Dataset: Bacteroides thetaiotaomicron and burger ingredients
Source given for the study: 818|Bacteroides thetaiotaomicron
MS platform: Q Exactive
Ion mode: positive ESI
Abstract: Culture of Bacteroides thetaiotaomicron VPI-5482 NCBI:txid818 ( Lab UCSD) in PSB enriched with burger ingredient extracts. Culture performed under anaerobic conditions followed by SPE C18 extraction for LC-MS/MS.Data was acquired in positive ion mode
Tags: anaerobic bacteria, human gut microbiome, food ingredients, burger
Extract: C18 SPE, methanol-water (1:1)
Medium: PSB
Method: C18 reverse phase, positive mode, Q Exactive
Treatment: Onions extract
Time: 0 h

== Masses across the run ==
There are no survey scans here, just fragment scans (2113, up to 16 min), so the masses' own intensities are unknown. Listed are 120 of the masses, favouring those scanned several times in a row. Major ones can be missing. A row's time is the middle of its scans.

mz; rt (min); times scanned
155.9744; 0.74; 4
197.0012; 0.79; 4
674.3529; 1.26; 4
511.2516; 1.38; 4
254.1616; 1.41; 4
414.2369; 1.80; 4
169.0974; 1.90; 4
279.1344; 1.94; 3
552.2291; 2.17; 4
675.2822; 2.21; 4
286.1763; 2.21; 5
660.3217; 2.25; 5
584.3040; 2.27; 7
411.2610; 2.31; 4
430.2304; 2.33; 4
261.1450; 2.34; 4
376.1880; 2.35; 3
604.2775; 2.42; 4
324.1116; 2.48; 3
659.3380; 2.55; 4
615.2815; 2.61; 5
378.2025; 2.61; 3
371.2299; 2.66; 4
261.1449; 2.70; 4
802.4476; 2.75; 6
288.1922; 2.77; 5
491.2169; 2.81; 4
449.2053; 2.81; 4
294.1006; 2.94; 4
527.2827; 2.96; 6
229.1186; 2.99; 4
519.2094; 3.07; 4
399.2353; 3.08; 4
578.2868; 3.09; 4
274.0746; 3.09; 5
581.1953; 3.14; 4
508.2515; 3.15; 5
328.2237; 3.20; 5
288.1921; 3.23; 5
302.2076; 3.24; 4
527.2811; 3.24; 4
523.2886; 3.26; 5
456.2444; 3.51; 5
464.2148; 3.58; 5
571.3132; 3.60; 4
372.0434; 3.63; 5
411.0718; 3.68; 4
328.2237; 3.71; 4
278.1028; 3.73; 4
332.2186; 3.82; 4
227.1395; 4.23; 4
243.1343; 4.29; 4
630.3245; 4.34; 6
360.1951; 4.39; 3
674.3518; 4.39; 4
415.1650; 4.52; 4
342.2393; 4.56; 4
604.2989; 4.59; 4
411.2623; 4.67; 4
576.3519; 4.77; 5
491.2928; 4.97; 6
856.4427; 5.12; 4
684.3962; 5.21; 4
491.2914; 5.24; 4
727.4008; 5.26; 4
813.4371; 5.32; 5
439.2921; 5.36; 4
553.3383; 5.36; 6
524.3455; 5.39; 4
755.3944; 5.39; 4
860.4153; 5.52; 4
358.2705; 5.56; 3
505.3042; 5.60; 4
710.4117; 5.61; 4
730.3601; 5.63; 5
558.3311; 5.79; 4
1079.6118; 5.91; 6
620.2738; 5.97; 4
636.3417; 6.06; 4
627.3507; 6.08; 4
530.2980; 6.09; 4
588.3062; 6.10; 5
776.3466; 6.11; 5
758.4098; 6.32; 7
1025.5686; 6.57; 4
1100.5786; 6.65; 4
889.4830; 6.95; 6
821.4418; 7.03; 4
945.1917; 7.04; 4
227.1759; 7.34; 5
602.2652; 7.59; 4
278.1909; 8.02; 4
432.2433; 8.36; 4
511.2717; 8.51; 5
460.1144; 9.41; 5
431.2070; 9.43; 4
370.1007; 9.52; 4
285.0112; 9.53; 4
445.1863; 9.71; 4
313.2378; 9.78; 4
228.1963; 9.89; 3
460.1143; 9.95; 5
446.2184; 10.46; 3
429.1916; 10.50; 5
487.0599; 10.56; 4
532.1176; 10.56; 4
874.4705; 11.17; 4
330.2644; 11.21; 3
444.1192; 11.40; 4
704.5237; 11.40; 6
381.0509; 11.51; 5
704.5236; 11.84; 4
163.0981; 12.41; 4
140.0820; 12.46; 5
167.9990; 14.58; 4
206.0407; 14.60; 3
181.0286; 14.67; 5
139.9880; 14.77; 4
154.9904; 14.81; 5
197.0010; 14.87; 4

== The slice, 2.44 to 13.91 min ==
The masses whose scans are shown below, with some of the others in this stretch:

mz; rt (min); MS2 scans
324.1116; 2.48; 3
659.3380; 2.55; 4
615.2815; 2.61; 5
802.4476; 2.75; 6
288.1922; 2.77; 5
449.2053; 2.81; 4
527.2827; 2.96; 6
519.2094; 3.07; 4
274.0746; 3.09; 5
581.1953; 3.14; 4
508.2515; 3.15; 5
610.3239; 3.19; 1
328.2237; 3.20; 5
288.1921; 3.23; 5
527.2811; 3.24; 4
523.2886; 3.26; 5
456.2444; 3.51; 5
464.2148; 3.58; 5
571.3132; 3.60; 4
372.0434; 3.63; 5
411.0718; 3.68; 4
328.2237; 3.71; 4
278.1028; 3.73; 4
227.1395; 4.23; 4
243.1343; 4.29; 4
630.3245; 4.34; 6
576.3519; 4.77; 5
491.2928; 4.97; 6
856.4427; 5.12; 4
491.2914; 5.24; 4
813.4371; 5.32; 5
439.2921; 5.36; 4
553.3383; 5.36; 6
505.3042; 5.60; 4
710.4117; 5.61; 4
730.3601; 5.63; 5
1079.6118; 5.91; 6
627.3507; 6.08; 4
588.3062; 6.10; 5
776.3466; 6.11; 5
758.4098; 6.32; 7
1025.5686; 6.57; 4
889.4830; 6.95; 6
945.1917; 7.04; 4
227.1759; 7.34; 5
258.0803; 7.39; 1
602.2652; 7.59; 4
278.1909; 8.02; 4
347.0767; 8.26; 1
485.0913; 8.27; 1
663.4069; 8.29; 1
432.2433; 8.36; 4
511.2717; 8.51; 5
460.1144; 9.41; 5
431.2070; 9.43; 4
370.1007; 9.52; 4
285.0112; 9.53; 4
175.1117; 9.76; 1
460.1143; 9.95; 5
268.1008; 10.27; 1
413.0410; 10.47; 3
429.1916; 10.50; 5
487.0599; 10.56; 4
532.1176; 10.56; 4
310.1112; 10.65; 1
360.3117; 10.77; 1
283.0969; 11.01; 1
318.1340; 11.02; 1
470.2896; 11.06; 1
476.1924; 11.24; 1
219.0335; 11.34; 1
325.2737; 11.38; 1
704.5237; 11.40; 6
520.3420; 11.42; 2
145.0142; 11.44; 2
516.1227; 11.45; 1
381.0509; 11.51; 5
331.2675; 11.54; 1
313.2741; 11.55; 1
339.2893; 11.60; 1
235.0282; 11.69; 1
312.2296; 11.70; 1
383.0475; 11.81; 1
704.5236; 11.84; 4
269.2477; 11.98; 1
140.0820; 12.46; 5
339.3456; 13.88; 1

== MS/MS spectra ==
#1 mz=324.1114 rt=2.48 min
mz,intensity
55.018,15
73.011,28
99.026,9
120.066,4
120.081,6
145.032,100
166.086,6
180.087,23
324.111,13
Ion C12H22NO7S+, likely [M+H]+ of C12H21NO7S; structure open.
Annotated peaks: 324.111 = C12H22NO7S+ precursor; 180.087 = C6H14NO5+; 166.086 = C9H12NO2+; 145.032 = C6H9O2S+; 120.081 = C8H10N+; 120.066 = C4H10NO3+; 99.026 = C5H7S+; 73.011 = C3H5S+; 55.018 = C3H3O+
Ranked candidates for C12H21NO7S [M+H]+: C=CCSCC(NCC(=O)C(O)C(O)C(O)CO)C(=O)O, p=0.44; C=CCSCC(NC1(CO)OC(CO)C(O)C1O)C(=O)O, p=0.05; C=CCSCC(NC(C=O)C(O)C(O)C(O)CO)C(=O)O (in silico), p=0.03; something else, p=0.48

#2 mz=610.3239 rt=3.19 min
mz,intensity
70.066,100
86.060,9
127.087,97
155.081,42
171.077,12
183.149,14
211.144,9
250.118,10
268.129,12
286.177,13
Low-mass fragments fit 171.077 C7H11N2O3+, 155.081 C7H11N2O2+, 127.087 C6H11N2O+, 86.060 C4H8NO+, 70.066 C4H8N+. Often a marker: 70.066 (proline immonium); isomers are possible. Candidate ion formulas, none certain: C32H44N5O7+ 0.09. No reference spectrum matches.

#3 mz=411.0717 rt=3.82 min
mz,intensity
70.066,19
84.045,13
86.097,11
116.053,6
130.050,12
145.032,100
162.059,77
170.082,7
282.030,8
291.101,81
Low-mass fragments fit 130.050 C5H8NO3+, 86.097 C5H12N+, 84.045 C4H6NO+, 70.066 C4H8N+. Often a marker: 70.066 (proline immonium); isomers are possible. No formula scored well. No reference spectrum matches.

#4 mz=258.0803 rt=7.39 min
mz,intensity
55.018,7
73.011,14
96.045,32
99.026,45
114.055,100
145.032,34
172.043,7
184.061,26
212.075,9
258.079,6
Best ion formula, uncertain: C11H16NO4S+.
Annotated peaks: 258.079 = C11H16NO4S+ precursor; 212.075 = C10H14NO2S+ (CH2O2 lost); 184.061 = C8H10NO4+ (C3H6S lost); 172.043 = C7H10NO2S+ (C4H6O2 lost); 145.032 = C6H9O2S+; 114.055 = C5H8NO2+; 99.026 = C5H7S+; 96.045 = C5H6NO+; 73.011 = C3H5S+; 55.018 = C3H3O+

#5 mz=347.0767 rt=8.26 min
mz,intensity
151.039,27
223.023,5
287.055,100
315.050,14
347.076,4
Ion C17H15O8+, likely [M+H]+ of C17H14O8; structure open.
Annotated peaks: 347.076 = C17H15O8+ precursor; 315.050 = C16H11O7+ (CH4O lost); 287.055 = C15H11O6+ (C2H4O2 lost); 151.039 = C8H7O3+
Ranked candidates for C17H14O8 [M+H]+: 2'-hydroxybisdechlorogeodin, COC(=O)C1=C(O)C(=O)C=C(OC)C12Oc1cc(C)cc(O)c1C2=O, p=0.39; COC(=O)C1=CC(=O)C=C(OC)C12OC(=O)c1c(O)cc(C)cc1O2, p=0.10; COC(=O)C1(c2c(OC)oc3cccc(O)c3c2=O)OC=C(C)C1=O, p=0.05; COC(=O)C1=CC(OC)=CC(=O)C12OC(=O)c1c(O)cc(C)cc1O2, p=0.05; something else, p=0.41

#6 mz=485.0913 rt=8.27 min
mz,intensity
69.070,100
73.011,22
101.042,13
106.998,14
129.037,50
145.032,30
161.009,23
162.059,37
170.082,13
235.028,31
Low-mass fragments fit 170.082 C8H12NO3+, 69.070 C5H9+. No formula scored well. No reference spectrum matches.

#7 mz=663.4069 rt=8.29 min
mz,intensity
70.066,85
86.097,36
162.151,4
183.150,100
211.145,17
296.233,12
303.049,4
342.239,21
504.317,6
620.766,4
Low-mass fragments fit 86.097 C5H12N+, 70.066 C4H8N+. Often a marker: 86.097 (leucine or isoleucine immonium), 70.066 (proline immonium); isomers are possible. Candidate ion formulas, none certain: C32H59N2O12+ 0.44. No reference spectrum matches.

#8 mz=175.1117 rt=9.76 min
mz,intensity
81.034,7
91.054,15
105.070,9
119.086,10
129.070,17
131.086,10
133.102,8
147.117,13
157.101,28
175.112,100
Precursor loses H2O to 157.101, CO to 147.117, C2H2O to 133.102, C2H6O to 129.070. Low-mass fragments fit 157.101 C12H13+, 147.117 C11H15+, 133.102 C10H13+, 131.086 C10H11+, 129.070 C10H9+, 119.086 C9H11+, 105.070 C8H9+, 91.054 C7H7+, 81.034 C5H5O+. Often a marker: 91.054 (benzyl or tropylium); isomers are possible. No formula scored well. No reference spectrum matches.

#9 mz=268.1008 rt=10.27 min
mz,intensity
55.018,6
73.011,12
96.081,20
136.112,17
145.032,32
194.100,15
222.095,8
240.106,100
Best formula C13H17NO3S as [M+H]+; not identified further.
Annotated peaks: 240.106 = C12H18NO2S+ (CO lost); 222.095 = C12H16NOS+ (CH2O2 lost); 194.100 = C11H16NS+ (C2H2O3 lost); 145.032 = C6H9O2S+; 136.112 = C9H14N+; 96.081 = C6H10N+; 73.011 = C3H5S+; 55.018 = C3H3O+

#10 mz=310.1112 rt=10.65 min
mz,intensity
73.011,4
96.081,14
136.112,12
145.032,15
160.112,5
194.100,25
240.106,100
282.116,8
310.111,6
Ion C15H20NO4S+, likely [M+H]+ of C15H19NO4S; structure open.
Annotated peaks: 310.111 = C15H20NO4S+ precursor; 282.116 = C14H20NO3S+ (CO lost); 240.106 = C12H18NO2S+ (C3H2O2 lost); 194.100 = C11H16NS+; 160.112 = C11H14N+; 145.032 = C6H9O2S+; 136.112 = C9H14N+; 96.081 = C6H10N+; 73.011 = C3H5S+

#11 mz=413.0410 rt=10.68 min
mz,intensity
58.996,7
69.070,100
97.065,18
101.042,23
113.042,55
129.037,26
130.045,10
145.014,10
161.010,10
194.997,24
Low-mass fragments fit 97.065 C6H9O+, 69.070 C5H9+. Candidate ion formulas, none certain: C14H13N4O9S+ 0.10. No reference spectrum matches.

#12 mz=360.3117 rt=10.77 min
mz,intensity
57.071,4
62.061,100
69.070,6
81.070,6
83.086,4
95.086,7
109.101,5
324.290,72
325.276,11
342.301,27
Ion C20H42NO4+, likely [M+H]+ of C20H41NO4; structure open.
Annotated peaks: 342.301 = C20H40NO3+ (H2O lost); 324.290 = C20H38NO2+ (2 H2O lost); 109.101 = C8H13+; 95.086 = C7H11+; 83.086 = C6H11+; 81.070 = C6H9+; 69.070 = C5H9+; 62.061 = C2H8NO+; 57.071 = C4H9+
Ranked candidates for C20H41NO4 [M+H]+: 9,10-dihydroxy-N-(2-hydroxyethyl)octadecanamide, CCCCCCCCC(O)C(O)CCCCCCCC(=O)NCCO, p=0.11; something else, p=0.89

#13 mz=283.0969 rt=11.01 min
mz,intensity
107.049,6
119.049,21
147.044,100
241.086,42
The ion is C17H15O4+.
Annotated peaks: 241.086 = C15H13O3+ (C2H2O lost); 147.044 = C9H7O2+; 119.049 = C8H7O+; 107.049 = C7H7O+

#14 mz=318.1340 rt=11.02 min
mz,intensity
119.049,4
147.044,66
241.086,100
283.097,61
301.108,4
The ion is C17H20NO5+.
Annotated peaks: 301.108 = C17H17O5+ (NH3 lost); 283.097 = C17H15O4+ (H2O + NH3 lost); 241.086 = C15H13O3+ (C2H7NO2 lost); 147.044 = C9H7O2+; 119.049 = C8H7O+

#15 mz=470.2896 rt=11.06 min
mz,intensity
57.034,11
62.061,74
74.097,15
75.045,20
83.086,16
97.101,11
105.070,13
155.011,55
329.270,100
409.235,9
Tentatively the lipid LPE 16:0;O (C21H44NO8P, [M+H]+).
Annotated peaks: 409.235 = C19H38O7P+ (C2H7NO lost); 329.270 = C19H37O4+; 155.011 = C3H8O5P+; 105.070 = C8H9+; 97.101 = C7H13+; 83.086 = C6H11+; 75.045 = C3H7O2+; 74.097 = C4H12N+; 62.061 = C2H8NO+; 57.034 = C3H5O+

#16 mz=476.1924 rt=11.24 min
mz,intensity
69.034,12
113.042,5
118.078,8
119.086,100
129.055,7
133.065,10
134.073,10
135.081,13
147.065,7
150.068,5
Formula only (level 4): C24H26O9, [M+NH4]+.
Annotated peaks: 147.065 = C6H11O4+; 135.081 = C9H11O+; 133.065 = C9H9O+; 129.055 = C6H9O3+; 119.086 = C9H11+; 69.034 = C4H5O+

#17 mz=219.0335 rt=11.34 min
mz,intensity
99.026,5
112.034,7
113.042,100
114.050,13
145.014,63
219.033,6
The ion is C9H15S3+.
Annotated peaks: 219.033 = C9H15S3+ precursor; 145.014 = C6H9S2+ (C3H6S lost); 113.042 = C6H9S+; 99.026 = C5H7S+
Ranked candidates for C9H14S3 [M+H]+: 2-[(prop-2-enyldisulfanyl)methyl]-3,4-dihydro-2H-thiopyran, C=CCSSCC1CCC=CS1, p=0.20; 3-[(prop-2-enyldisulfanyl)methyl]-3,4-dihydro-2H-thiopyran, C=CCSSCC1CC=CSC1, p=0.04; something else, p=0.76

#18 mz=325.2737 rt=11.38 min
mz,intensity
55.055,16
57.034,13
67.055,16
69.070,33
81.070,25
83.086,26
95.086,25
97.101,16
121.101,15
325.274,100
The ion is C20H37O3+.
Annotated peaks: 325.274 = C20H37O3+ precursor; 121.101 = C9H13+; 97.101 = C7H13+; 95.086 = C7H11+; 83.086 = C6H11+; 81.070 = C6H9+; 69.070 = C5H9+; 67.055 = C5H7+; 57.034 = C3H5O+; 55.055 = C4H7+

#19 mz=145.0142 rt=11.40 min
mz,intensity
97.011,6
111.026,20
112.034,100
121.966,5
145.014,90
The ion is C6H9S2+.
Annotated peaks: 145.014 = C6H9S2+ precursor; 111.026 = C6H7S+ (H2S lost); 97.011 = C5H5S+ (CH4S lost)

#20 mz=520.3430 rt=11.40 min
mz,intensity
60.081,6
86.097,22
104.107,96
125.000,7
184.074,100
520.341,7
The ion is C26H51NO7P+. Likely class: Glycerophospholipids.
Annotated peaks: 520.341 = C26H51NO7P+ precursor; 184.074 = C5H15NO4P+; 125.000 = C2H6O4P+; 104.107 = C5H14NO+; 86.097 = C5H12N+; 60.081 = C3H10N+

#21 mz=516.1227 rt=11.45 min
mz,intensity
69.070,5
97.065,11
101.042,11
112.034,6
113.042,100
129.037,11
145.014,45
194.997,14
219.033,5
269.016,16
Best formula C16H23F2N5O10S as [M+H]+; not identified further.
Annotated peaks: 113.042 = C6H9S+; 101.042 = C5H9S+; 97.065 = C6H9O+; 69.070 = C5H9+

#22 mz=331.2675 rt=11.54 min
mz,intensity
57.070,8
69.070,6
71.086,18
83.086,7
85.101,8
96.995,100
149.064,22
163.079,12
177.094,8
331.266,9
Low-mass fragments fit 85.101 C6H13+, 83.086 C6H11+, 71.086 C5H11+, 69.070 C5H9+, 57.070 C4H9+. No formula scored well. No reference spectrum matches.

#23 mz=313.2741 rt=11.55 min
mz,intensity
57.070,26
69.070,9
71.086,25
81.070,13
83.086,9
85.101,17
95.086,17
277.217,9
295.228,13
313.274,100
Probably MG 16:0, C19H38O4, as [M+H-H2O]+.
Annotated peaks: 313.274 = C19H37O3+ precursor; 95.086 = C7H11+; 85.101 = C6H13+; 83.086 = C6H11+; 81.070 = C6H9+; 71.086 = C5H11+; 69.070 = C5H9+; 57.070 = C4H9+

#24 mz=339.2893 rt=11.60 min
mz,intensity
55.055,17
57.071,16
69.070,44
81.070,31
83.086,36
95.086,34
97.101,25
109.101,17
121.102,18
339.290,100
The ion is C21H39O3+.
Annotated peaks: 339.290 = C21H39O3+ precursor; 121.102 = C9H13+; 109.101 = C8H13+; 97.101 = C7H13+; 95.086 = C7H11+; 83.086 = C6H11+; 81.070 = C6H9+; 69.070 = C5H9+; 57.071 = C4H9+; 55.055 = C4H7+

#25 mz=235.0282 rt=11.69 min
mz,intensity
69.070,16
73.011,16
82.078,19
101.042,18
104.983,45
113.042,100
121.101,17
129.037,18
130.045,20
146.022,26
The ion is C9H15OS3+.
Annotated peaks: 129.037 = C6H9OS+; 121.101 = C9H13+; 113.042 = C6H9S+; 104.983 = C3H5S2+; 101.042 = C5H9S+; 73.011 = C3H5S+; 69.070 = C5H9+

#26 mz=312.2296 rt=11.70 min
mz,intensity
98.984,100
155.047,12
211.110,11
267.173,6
Ion C14H35NO4P+, likely [M+NH4]+ of C14H31O4P; structure open.
Annotated peaks: 267.173 = C12H28O4P+ (C2H7N lost); 211.110 = C8H20O4P+; 155.047 = C4H12O4P+; 98.984 = H4O4P+
Ranked candidates for C14H31O4P [M+NH4]+: dibutyl hexyl phosphate, CCCCCCOP(=O)(OCCCC)OCCCC, p=0.11; butyl ethyl octyl phosphate, CCCCCCCCOP(=O)(OCC)OCCCC, p=0.04; something else, p=0.85

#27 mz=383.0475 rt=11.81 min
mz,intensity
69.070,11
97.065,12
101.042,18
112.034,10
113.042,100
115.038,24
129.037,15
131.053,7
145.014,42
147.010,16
Low-mass fragments fit 97.065 C6H9O+, 69.070 C5H9+. No formula scored well. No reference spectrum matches.

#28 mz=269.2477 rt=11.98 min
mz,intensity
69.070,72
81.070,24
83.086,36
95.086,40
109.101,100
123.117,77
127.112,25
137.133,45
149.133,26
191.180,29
Level 3: related to FA 16:1, with +CH2 (+14.0157 Da). 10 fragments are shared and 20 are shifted. Ion C17H33O2+, neutral C17H32O2. Reads as one more CH2 (methylated form or homolog). The scaffold is a hypothesis.
Annotated peaks: 191.180 = C14H23+; 137.133 = C10H17+; 127.112 = C8H15O+; 123.117 = C9H15+; 109.101 = C8H13+; 95.086 = C7H11+; 83.086 = C6H11+; 81.070 = C6H9+; 69.070 = C5H9+

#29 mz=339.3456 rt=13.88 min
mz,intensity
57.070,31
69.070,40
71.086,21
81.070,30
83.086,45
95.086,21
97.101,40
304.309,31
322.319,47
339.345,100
The ion is C22H44NO+. Likely class: Fatty Acyls. What was isolated is the M+1 isotope of that ion.

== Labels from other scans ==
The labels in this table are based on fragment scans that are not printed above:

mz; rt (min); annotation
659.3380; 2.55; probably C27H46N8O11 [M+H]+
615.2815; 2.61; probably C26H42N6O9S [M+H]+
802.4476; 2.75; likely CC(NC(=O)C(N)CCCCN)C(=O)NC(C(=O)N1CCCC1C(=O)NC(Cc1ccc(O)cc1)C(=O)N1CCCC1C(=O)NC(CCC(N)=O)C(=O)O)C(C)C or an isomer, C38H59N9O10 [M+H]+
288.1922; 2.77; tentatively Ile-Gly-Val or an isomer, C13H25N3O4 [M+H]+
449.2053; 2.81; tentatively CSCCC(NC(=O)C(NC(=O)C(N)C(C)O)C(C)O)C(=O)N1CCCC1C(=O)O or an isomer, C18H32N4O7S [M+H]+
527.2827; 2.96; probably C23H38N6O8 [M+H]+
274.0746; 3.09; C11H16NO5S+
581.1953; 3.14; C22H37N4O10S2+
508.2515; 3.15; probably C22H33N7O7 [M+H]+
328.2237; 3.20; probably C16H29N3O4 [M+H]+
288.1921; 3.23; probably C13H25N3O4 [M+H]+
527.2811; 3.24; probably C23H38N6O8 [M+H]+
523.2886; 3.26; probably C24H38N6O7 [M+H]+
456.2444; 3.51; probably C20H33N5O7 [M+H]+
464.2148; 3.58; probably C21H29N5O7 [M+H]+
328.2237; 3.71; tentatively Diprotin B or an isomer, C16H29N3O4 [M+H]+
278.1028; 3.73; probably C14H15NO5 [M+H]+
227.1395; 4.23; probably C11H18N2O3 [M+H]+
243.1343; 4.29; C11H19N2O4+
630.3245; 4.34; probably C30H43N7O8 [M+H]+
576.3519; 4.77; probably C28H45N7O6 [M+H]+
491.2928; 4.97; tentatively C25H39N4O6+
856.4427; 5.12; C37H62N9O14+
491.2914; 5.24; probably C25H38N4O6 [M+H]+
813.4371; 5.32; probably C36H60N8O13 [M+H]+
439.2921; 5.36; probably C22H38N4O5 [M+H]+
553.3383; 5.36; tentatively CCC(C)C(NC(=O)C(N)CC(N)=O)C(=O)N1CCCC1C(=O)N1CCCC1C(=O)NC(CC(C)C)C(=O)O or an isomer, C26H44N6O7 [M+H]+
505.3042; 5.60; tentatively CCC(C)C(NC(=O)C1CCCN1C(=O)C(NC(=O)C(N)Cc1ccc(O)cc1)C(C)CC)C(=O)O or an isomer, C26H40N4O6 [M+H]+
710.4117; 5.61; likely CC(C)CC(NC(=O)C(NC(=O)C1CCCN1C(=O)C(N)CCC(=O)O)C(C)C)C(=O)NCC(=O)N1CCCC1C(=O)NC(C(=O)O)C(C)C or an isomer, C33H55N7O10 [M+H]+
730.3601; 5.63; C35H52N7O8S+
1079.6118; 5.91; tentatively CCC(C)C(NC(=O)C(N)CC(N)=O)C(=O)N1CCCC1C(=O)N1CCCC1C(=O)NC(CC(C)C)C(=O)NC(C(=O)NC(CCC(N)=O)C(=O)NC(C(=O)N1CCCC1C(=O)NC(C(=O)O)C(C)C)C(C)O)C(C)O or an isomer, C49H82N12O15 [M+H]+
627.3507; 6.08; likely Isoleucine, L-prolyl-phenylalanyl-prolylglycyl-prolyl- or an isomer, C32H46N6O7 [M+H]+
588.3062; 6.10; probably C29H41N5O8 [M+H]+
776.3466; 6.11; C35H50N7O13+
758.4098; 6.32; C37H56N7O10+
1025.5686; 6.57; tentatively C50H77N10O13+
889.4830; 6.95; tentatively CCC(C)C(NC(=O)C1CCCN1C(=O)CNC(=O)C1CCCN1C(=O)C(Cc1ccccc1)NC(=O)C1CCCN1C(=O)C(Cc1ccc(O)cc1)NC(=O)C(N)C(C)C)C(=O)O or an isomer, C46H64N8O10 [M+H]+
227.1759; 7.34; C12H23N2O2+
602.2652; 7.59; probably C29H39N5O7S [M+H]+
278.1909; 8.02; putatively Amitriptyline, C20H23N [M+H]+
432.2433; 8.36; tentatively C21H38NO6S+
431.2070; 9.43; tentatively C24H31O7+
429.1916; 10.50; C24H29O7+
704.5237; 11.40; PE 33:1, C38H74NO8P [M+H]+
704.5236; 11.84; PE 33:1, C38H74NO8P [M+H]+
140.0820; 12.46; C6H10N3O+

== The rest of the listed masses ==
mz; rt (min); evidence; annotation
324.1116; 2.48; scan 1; probably C12H21NO7S [M+H]+
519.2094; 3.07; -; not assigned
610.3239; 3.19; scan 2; not assigned
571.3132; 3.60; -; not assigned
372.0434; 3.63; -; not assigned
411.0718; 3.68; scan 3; not assigned
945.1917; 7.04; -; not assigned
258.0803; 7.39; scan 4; tentatively C11H16NO4S+
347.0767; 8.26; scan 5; probably C17H14O8 [M+H]+
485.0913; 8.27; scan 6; not assigned
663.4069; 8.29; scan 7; not assigned
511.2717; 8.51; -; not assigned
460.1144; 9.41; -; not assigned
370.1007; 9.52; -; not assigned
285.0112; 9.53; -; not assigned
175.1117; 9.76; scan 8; not assigned
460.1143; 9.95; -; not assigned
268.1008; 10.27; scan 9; probably C13H17NO3S [M+H]+
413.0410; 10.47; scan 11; not assigned
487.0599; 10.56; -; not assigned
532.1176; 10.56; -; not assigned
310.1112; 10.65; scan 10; probably C15H19NO4S [M+H]+
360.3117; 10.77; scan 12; probably C20H41NO4 [M+H]+
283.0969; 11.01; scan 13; C17H15O4+
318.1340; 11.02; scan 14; C17H20NO5+
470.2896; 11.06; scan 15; tentatively LPE 16:0;O, C21H44NO8P [M+H]+
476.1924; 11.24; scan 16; probably C24H26O9 [M+NH4]+
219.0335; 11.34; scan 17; C9H15S3+
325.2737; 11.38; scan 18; C20H37O3+
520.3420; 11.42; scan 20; C26H51NO7P+
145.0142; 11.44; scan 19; C6H9S2+
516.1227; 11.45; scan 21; probably C16H23F2N5O10S [M+H]+
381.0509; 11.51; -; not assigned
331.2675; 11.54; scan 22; not assigned
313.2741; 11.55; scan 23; likely MG 16:0, C19H38O4 [M+H-H2O]+
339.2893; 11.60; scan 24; C21H39O3+
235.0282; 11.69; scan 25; C9H15OS3+
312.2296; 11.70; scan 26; probably C14H31O4P [M+NH4]+
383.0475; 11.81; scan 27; not assigned
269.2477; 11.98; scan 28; C17H33O2+
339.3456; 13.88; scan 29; perhaps an isotope peak of C22H44NO+